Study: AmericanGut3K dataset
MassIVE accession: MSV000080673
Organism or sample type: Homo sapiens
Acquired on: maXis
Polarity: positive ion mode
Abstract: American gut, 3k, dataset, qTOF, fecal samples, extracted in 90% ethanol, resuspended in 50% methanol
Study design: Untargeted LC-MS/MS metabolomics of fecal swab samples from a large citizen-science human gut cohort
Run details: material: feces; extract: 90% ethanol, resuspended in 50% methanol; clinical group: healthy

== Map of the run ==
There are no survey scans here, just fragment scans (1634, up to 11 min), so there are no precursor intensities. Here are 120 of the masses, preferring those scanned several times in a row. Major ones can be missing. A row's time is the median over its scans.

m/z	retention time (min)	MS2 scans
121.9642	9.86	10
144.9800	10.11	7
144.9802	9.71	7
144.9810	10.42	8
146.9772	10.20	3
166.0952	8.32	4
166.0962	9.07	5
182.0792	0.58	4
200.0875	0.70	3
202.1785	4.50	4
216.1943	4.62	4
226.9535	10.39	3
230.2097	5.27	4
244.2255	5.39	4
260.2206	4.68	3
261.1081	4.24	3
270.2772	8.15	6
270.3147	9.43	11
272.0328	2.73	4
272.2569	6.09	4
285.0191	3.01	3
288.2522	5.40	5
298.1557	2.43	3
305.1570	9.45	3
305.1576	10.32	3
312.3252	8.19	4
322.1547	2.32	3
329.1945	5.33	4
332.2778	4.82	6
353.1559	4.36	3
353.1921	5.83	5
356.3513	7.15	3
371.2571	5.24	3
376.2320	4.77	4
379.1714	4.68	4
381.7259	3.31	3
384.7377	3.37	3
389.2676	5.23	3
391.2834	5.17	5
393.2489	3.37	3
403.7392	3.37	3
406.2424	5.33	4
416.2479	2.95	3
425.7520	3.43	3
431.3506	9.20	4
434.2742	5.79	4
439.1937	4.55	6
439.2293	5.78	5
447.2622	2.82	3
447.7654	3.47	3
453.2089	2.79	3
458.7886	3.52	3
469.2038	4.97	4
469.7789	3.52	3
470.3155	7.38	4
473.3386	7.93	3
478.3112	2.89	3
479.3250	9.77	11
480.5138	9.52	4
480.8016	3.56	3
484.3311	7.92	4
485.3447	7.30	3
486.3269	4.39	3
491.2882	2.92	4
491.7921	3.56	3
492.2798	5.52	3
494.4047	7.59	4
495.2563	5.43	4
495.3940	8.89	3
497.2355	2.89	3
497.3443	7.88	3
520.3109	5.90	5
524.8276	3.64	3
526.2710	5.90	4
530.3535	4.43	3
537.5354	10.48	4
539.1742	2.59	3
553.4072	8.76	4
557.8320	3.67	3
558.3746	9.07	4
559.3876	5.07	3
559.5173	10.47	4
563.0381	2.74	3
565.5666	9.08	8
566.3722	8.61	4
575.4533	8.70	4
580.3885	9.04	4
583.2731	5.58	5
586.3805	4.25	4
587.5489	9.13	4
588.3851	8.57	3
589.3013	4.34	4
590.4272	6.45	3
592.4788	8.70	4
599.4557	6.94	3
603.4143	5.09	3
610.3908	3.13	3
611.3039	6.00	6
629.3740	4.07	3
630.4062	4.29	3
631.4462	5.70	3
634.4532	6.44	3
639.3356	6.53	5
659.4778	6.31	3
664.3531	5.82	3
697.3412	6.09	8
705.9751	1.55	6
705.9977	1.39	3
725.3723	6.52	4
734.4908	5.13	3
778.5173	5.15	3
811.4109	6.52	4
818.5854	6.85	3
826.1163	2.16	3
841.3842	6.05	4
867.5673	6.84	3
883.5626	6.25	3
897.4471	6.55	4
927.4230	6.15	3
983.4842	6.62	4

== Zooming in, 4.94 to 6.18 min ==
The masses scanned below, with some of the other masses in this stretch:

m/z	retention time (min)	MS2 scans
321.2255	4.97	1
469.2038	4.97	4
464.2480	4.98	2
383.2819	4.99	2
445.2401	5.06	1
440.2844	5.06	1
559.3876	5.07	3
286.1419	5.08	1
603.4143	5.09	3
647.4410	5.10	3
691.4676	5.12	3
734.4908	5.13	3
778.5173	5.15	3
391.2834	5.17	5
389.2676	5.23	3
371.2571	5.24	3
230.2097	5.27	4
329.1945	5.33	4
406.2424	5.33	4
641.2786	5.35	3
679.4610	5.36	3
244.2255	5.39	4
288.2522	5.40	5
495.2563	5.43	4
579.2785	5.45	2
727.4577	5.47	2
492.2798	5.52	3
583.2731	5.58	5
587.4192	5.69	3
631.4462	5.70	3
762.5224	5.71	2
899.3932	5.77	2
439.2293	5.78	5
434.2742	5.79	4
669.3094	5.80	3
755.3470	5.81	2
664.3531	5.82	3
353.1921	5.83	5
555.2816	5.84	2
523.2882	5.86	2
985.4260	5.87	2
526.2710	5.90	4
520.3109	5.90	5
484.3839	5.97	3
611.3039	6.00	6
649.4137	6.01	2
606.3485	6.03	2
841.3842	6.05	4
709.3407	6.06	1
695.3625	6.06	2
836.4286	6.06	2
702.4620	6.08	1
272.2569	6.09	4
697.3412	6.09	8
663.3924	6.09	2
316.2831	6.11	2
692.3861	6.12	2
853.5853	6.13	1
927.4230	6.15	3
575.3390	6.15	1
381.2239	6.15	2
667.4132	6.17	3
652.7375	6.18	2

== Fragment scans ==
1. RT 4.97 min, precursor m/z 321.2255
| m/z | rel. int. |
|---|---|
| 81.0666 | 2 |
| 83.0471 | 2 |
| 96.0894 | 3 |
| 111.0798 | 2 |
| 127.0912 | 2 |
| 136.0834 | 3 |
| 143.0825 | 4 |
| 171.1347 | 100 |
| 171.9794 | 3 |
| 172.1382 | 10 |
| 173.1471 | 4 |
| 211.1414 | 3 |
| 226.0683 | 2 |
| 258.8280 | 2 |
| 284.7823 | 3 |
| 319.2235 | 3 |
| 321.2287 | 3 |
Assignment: The ion is C16H33O6+. This scan alone may not settle the call. Much of the strong signal is not assigned to this ion.

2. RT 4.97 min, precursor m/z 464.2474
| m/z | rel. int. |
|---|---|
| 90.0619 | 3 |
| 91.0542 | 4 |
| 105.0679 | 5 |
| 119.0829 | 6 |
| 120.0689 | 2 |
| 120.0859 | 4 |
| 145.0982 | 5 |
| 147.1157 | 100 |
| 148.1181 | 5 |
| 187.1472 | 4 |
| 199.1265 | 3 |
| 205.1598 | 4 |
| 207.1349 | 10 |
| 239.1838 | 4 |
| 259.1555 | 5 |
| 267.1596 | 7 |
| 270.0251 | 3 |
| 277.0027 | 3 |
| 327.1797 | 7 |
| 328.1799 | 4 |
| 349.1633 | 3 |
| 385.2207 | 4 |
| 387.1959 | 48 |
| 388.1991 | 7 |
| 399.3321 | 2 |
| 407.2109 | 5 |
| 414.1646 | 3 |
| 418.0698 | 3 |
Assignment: Tentative composition C21H38NO10+. This scan alone may not settle the call.
Peak formulas, by exact mass: m/z 91.0542 C7H7+; m/z 147.1157 C11H15+; m/z 267.1596 C15H23O4+ loss of C6H15NO6; m/z 327.1797 C17H27O6+ loss of C4H11NO4; m/z 385.2207 C20H33O7+ loss of CH5NO3

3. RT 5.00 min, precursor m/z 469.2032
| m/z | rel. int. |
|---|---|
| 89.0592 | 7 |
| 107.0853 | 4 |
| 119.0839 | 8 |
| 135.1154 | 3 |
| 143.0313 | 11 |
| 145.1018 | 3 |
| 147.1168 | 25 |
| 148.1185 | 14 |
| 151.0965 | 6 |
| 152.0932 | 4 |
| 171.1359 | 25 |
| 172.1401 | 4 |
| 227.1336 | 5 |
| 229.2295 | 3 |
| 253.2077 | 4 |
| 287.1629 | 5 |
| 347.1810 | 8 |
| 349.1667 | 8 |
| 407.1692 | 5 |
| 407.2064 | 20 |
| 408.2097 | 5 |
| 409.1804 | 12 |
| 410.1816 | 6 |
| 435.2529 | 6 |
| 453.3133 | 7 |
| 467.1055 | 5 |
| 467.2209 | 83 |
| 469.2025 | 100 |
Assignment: Tentative composition C21H34NaO10+. This scan alone may not settle the call.

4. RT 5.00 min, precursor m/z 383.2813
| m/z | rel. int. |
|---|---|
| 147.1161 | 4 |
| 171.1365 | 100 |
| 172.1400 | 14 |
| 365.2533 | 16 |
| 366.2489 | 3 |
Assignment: Ranked ion formulas (unconfirmed): C22H39O5+ 0.14. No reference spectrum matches.

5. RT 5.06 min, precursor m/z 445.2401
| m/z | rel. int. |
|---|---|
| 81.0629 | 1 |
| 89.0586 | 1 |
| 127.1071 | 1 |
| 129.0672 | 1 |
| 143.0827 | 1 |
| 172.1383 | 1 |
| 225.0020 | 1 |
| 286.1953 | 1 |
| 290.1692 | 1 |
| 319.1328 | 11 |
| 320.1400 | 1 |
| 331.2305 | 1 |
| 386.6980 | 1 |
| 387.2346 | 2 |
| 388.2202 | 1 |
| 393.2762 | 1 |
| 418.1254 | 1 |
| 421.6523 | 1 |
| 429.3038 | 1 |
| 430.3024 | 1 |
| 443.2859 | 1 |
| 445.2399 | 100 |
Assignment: The ion is C20H38NaO9+. This scan alone may not settle the call.

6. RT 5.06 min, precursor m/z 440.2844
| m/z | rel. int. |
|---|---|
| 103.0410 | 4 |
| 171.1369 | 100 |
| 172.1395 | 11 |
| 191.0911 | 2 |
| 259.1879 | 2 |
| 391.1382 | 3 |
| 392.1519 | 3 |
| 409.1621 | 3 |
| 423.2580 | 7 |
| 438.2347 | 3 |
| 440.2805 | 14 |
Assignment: C20H42NO9+; most likely C20H38O9 as [M+NH4]+. No structure assigned. This scan alone may not settle the call.
Peak formulas, by exact mass: m/z 171.1369 C10H19O2+; m/z 423.2580 C20H39O9+ loss of NH3
Candidates for C20H38O9 [M+NH4]+, with the chance of each: CCCCCCCC(=O)OCCOCCOCCOCCOCCOCC(=O)O 0.10; other 0.90

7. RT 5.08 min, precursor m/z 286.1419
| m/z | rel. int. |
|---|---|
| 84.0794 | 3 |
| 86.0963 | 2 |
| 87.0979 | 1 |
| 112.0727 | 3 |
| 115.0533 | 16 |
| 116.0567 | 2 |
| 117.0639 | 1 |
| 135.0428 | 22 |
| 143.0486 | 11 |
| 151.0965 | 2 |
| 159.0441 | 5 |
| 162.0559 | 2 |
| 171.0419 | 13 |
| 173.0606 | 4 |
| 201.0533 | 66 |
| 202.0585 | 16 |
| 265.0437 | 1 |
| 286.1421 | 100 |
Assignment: The ion is C17H20NO3+. Class: Benzodioxoles. This scan alone may not settle the call.
Peak formulas, by exact mass: m/z 115.0533 C9H7+ loss of C8H13NO3; m/z 135.0428 C8H7O2+ loss of C9H13NO; m/z 143.0486 C10H7O+ loss of C7H13NO2; m/z 159.0441 C10H7O2+ loss of C7H13NO; m/z 201.0533 C12H9O3+ loss of C5H11N; m/z 286.1421 C17H20NO3+ precursor

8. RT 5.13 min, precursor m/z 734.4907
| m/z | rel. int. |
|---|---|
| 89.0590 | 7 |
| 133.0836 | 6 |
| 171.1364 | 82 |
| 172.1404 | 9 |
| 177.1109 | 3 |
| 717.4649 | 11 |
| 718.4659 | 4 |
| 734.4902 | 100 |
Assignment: Tentative composition C34H72NO15+. This ion alone may not settle the call.

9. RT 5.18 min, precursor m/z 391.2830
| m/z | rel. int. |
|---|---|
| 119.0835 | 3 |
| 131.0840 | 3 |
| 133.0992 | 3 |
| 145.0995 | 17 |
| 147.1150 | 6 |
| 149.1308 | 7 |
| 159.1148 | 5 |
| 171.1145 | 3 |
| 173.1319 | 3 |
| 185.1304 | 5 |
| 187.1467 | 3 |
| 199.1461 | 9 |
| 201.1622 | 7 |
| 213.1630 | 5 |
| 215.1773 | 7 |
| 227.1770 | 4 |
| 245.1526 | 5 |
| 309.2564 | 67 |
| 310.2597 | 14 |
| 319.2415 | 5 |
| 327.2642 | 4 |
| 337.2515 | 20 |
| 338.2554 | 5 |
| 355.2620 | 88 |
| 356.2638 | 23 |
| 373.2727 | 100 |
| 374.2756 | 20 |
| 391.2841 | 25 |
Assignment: C24H38O4, seen as [M+H]+. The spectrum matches 12-Ketolithocholic acid, CC(CCC(=O)O)C1CCC2C3CCC4CC(O)CCC4(C)C3CC(=O)C12C (MSI level 2).
Peak formulas, by exact mass: m/z 201.1622 C15H21+ loss of C9H18O4; m/z 213.1630 C16H21+ loss of C8H18O4; m/z 245.1526 C16H21O2+ loss of C8H18O2; m/z 309.2564 C23H33+; m/z 319.2415 C24H31+; m/z 337.2515 C24H33O+ loss of 3 H2O; m/z 355.2620 C24H35O2+ loss of 2 H2O; m/z 373.2727 C24H37O3+ loss of H2O; m/z 391.2841 C24H39O4+ precursor

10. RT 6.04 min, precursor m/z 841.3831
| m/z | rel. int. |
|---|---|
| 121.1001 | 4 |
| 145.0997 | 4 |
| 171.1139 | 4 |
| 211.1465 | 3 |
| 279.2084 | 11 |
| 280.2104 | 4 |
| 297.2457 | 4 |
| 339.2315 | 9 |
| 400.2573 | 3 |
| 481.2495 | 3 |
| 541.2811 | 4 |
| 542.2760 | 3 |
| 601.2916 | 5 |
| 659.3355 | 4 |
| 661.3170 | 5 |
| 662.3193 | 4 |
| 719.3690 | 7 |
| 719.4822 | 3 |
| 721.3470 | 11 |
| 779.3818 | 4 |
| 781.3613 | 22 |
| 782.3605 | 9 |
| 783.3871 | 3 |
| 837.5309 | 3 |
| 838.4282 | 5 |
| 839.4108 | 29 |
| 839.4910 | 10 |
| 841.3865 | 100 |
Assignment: Tentative composition C41H54N8NaO10+. This scan alone may not settle the call.
Peak formulas, by exact mass: m/z 121.1001 C9H13+; m/z 297.2457 C21H31N+•; m/z 339.2315 C23H31O2+; m/z 779.3818 C40H52N8NaO7+ loss of CH2O3; m/z 781.3613 C39H50N8NaO8+ loss of C2H4O2; m/z 782.3605 C40H51N6NaO9+•; m/z 783.3871 C40H54N7NaO8+•; m/z 841.3865 C41H54N8NaO10+ precursor

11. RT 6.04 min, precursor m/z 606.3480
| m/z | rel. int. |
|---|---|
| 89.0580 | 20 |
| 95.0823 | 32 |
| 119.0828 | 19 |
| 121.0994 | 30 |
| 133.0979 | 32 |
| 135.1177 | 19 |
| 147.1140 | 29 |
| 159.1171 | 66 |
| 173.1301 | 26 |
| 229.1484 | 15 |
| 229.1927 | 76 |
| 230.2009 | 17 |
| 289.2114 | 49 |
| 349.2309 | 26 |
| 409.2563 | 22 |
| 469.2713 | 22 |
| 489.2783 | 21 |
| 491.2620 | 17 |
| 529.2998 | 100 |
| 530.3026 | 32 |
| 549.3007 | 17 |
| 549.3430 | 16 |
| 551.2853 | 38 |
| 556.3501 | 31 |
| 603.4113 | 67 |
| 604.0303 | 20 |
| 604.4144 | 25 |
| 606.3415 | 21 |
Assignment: Tentative composition C29H52NO12+. This scan alone may not settle the call. Much of the strong signal is not assigned to this ion.

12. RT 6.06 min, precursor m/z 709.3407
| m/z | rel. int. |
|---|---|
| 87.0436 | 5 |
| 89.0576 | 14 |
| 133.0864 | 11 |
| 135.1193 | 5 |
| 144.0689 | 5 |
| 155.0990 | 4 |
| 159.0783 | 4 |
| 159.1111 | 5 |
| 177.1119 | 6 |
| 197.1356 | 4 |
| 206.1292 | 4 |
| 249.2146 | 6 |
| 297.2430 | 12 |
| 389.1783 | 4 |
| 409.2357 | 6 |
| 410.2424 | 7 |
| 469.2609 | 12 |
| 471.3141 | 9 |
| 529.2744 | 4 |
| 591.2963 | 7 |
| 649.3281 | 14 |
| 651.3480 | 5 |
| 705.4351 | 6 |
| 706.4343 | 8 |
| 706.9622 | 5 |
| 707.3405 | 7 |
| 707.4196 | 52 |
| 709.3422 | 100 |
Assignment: Tentative composition C34H54NaO14+. This scan alone may not settle the call.

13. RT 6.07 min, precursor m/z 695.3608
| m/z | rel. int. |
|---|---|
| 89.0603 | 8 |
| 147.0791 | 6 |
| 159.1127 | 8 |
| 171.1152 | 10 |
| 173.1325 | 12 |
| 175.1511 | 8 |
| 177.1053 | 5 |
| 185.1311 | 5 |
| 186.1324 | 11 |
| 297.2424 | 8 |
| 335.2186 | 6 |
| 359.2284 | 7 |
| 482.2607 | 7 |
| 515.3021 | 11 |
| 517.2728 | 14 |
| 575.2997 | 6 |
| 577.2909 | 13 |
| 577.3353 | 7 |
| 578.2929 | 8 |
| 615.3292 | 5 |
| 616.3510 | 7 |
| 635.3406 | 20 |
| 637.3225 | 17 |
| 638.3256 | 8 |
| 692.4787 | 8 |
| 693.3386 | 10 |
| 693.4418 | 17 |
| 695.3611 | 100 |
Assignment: Tentative composition C36H55O13+. This scan alone may not settle the call.

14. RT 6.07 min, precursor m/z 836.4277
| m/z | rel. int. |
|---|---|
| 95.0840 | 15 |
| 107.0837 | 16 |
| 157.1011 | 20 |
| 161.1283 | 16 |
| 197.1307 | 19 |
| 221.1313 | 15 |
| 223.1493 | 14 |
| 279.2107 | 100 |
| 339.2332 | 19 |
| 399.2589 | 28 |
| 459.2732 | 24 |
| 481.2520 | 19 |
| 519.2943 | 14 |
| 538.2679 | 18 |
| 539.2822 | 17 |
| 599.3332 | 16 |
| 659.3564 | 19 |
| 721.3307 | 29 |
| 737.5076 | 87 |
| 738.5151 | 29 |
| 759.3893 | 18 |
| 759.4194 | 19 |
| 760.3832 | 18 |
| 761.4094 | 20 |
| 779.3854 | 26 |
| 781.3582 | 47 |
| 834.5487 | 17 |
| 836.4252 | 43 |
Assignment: Fragments with one fitting formula: 157.1011 C12H13+. No confident formula. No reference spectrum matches.

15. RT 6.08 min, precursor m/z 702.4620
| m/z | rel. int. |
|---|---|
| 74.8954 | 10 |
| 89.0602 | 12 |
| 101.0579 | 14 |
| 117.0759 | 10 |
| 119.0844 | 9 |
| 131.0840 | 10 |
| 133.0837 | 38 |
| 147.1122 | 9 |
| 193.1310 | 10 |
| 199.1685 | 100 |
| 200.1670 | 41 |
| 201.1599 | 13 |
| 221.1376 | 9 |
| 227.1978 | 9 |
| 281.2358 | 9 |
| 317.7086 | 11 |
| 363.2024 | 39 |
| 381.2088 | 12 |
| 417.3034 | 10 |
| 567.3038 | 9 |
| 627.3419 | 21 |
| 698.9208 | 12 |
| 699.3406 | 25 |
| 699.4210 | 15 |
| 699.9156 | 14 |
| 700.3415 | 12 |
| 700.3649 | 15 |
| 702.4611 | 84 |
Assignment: Tentative composition C33H68NO14+.

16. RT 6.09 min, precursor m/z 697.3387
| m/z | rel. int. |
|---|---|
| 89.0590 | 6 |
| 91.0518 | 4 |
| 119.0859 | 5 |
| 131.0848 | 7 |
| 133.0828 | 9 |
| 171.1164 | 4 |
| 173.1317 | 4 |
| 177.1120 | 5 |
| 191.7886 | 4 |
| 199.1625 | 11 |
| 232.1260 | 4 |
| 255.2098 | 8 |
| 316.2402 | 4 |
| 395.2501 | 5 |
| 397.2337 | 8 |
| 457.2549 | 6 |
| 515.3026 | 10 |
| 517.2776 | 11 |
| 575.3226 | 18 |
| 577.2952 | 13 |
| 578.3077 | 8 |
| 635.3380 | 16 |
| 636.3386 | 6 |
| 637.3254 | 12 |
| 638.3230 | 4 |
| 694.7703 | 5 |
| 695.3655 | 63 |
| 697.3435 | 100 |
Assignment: Tentative composition C33H54NaO14+. This scan alone may not settle the call.
Peak formulas, by exact mass: m/z 89.0590 C4H9O2+; m/z 119.0859 C9H11+; m/z 131.0848 C10H11+; m/z 171.1164 C13H15+; m/z 173.1317 C13H17+; m/z 255.2098 C19H27+; m/z 397.2337 C23H34NaO4+; m/z 457.2549 C25H38NaO6+; m/z 517.2776 C27H42NaO8+ loss of C6H12O6; m/z 577.2952 C29H46NaO10+ loss of C4H8O4; m/z 635.3380 C32H52NaO11+ loss of CH2O3; m/z 697.3435 C33H54NaO14+ precursor

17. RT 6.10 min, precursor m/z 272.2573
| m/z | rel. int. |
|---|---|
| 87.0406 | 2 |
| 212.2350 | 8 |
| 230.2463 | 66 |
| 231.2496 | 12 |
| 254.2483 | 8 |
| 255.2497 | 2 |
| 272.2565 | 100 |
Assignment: Tentative composition C16H34NO2+. This scan alone may not settle the call.
Peak formulas, by exact mass: m/z 230.2463 C14H32NO+ loss of C2H2O; m/z 254.2483 C16H32NO+ loss of H2O; m/z 272.2565 C16H34NO2+ precursor

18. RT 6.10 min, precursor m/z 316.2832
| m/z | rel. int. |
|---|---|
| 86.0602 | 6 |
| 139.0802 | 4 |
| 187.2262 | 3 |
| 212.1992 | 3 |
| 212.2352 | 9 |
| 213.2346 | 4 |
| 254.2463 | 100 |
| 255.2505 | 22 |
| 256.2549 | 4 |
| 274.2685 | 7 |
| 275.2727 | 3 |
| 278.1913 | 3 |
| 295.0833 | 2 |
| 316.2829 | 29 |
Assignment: Fragments with one fitting formula: 86.0602 C4H8NO+. Ranked ion formulas (unconfirmed): C18H38NO3+ 0.22. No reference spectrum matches.

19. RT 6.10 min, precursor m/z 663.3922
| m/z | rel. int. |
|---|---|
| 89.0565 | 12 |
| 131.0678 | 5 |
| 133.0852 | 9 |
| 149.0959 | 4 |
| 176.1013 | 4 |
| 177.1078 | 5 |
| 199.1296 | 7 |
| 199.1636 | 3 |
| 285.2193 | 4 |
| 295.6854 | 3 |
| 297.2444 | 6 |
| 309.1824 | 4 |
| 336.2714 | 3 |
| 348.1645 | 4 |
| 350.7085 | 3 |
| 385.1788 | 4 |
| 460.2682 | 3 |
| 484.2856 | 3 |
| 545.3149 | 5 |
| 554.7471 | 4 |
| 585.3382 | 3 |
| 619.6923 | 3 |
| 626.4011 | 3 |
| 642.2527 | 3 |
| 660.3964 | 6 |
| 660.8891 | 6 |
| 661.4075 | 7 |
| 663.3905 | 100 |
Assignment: Tentative composition C33H59O13+. This scan alone may not settle the call.

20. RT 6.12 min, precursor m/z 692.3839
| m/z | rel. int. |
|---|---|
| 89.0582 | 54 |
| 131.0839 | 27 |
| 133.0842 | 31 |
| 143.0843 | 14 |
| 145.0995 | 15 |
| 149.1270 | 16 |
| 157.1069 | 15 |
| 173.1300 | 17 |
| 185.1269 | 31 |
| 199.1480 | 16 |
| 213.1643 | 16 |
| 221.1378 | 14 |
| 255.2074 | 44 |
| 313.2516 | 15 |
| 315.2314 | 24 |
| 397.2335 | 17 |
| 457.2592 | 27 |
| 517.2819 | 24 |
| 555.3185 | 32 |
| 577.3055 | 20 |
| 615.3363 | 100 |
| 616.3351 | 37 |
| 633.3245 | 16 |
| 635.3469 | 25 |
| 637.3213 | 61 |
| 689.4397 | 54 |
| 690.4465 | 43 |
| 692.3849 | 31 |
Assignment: Tentative composition C33H58NO14+. This scan alone may not settle the call.

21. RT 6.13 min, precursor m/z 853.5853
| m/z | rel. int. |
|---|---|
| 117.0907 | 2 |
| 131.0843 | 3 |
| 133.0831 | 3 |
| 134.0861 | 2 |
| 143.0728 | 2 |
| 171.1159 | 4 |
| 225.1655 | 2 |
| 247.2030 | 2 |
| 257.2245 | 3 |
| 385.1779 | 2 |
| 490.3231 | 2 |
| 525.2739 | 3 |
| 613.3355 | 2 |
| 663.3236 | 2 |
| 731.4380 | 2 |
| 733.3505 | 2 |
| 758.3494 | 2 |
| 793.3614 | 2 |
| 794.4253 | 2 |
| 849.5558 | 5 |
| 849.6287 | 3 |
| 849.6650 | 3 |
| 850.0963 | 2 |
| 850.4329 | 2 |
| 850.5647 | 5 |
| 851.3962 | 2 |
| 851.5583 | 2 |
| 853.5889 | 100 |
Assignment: Tentative composition C42H86NaO15+. This ion alone may not settle the call.

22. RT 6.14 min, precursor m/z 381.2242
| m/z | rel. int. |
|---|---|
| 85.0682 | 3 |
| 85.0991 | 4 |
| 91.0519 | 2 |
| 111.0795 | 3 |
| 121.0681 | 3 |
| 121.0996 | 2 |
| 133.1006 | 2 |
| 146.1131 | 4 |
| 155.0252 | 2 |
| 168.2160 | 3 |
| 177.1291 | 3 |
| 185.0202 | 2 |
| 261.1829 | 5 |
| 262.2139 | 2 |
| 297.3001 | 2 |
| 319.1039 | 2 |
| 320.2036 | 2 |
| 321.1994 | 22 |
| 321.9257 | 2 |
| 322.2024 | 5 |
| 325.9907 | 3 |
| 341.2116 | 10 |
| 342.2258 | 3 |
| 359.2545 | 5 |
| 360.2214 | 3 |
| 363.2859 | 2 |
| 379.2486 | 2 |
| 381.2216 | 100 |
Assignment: Tentative composition C19H34NaO6+. This scan alone may not settle the call.

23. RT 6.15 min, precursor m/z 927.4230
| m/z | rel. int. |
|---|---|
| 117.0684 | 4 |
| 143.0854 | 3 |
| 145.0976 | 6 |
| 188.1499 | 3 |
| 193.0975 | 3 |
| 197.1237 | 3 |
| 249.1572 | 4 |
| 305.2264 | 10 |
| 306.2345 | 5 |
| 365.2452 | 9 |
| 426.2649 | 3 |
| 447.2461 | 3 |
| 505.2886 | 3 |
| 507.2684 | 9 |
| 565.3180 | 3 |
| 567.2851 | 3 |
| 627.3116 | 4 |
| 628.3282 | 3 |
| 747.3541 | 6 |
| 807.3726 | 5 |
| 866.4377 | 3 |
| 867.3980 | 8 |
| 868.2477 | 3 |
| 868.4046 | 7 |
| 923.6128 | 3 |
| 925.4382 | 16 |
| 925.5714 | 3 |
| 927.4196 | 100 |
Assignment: Mass differences fit C2H4O2 to 867.3980, C6H12O6 to 747.3541. Fragments with one fitting formula: 143.0854 C11H11+. No confident formula. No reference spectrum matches.

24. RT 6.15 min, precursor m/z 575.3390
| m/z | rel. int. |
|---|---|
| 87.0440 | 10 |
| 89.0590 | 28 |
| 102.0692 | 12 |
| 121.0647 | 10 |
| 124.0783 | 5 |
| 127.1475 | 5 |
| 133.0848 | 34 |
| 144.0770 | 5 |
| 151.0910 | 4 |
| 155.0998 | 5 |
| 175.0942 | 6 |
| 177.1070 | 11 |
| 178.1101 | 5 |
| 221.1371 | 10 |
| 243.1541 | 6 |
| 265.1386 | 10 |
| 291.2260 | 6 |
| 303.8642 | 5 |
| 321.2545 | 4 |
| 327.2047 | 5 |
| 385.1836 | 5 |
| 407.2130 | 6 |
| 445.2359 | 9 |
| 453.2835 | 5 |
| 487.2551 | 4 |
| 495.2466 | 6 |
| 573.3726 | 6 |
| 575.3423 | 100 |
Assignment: Tentative composition C29H51O11+. This scan alone may not settle the call.

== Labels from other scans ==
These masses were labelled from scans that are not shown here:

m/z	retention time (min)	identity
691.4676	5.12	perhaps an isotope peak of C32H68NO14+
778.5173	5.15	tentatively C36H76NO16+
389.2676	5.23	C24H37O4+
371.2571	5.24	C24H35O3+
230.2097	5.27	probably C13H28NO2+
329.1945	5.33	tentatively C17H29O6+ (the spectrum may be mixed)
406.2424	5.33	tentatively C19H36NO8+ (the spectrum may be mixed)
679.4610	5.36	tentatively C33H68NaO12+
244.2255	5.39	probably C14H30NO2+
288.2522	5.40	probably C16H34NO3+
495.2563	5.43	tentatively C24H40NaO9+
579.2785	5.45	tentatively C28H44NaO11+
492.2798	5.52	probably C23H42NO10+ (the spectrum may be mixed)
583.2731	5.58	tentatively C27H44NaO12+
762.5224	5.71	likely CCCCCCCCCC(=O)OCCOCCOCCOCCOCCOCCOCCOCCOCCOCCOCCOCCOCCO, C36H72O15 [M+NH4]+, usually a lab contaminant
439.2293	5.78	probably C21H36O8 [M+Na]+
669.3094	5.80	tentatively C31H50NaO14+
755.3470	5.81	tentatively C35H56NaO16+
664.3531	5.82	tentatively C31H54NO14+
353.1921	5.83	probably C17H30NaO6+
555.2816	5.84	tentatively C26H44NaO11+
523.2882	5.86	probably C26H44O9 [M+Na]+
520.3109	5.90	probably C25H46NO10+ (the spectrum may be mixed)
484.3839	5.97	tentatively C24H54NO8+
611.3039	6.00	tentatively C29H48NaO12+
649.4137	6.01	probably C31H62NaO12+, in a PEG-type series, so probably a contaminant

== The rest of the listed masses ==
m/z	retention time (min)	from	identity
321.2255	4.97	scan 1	probably C16H33O6+ (the spectrum may be mixed)
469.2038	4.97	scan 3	tentatively C21H34NaO10+
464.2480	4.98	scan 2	tentatively C21H38NO10+
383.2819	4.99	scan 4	unlabelled
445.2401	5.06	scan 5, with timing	probably [M+Na]+ of the molecule that gives 440.2844 (C20H38O9)
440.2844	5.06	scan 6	probably C20H38O9 [M+NH4]+
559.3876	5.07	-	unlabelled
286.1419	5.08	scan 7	probably C17H20NO3+
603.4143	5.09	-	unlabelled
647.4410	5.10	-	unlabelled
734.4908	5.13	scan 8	tentatively C34H72NO15+
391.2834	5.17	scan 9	putatively 12-Ketolithocholic acid, C24H38O4 [M+H]+
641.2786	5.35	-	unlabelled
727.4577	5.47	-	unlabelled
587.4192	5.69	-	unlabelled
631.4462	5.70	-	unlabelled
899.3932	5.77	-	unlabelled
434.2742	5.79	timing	probably [M+NH4]+ of the molecule that gives 439.2293 (C21H36O8)
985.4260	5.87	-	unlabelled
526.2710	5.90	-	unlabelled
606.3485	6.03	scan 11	tentatively C29H52NO12+ (the spectrum may be mixed)
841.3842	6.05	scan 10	tentatively C41H54N8NaO10+
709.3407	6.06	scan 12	tentatively C34H54NaO14+
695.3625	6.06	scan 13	tentatively C36H55O13+
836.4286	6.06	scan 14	unlabelled
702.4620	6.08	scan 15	tentatively C33H68NO14+
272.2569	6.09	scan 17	tentatively C16H34NO2+
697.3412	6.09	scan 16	tentatively C33H54NaO14+
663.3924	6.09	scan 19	tentatively C33H59O13+
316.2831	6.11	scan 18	unlabelled
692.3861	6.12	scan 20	tentatively C33H58NO14+
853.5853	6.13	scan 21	tentatively C42H86NaO15+
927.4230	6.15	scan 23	unlabelled
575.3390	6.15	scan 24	tentatively C29H51O11+
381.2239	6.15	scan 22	tentatively C19H34NaO6+
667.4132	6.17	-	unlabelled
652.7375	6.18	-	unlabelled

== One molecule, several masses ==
- At 5.06 min, 2 masses probably come from one molecule, C20H38O9: 440.2844 [M+NH4]+ and 445.2401 [M+Na]+.
- At 5.78 min, 2 masses probably come from one molecule, C21H36O8: 439.2293 [M+Na]+ and 434.2742 [M+NH4]+.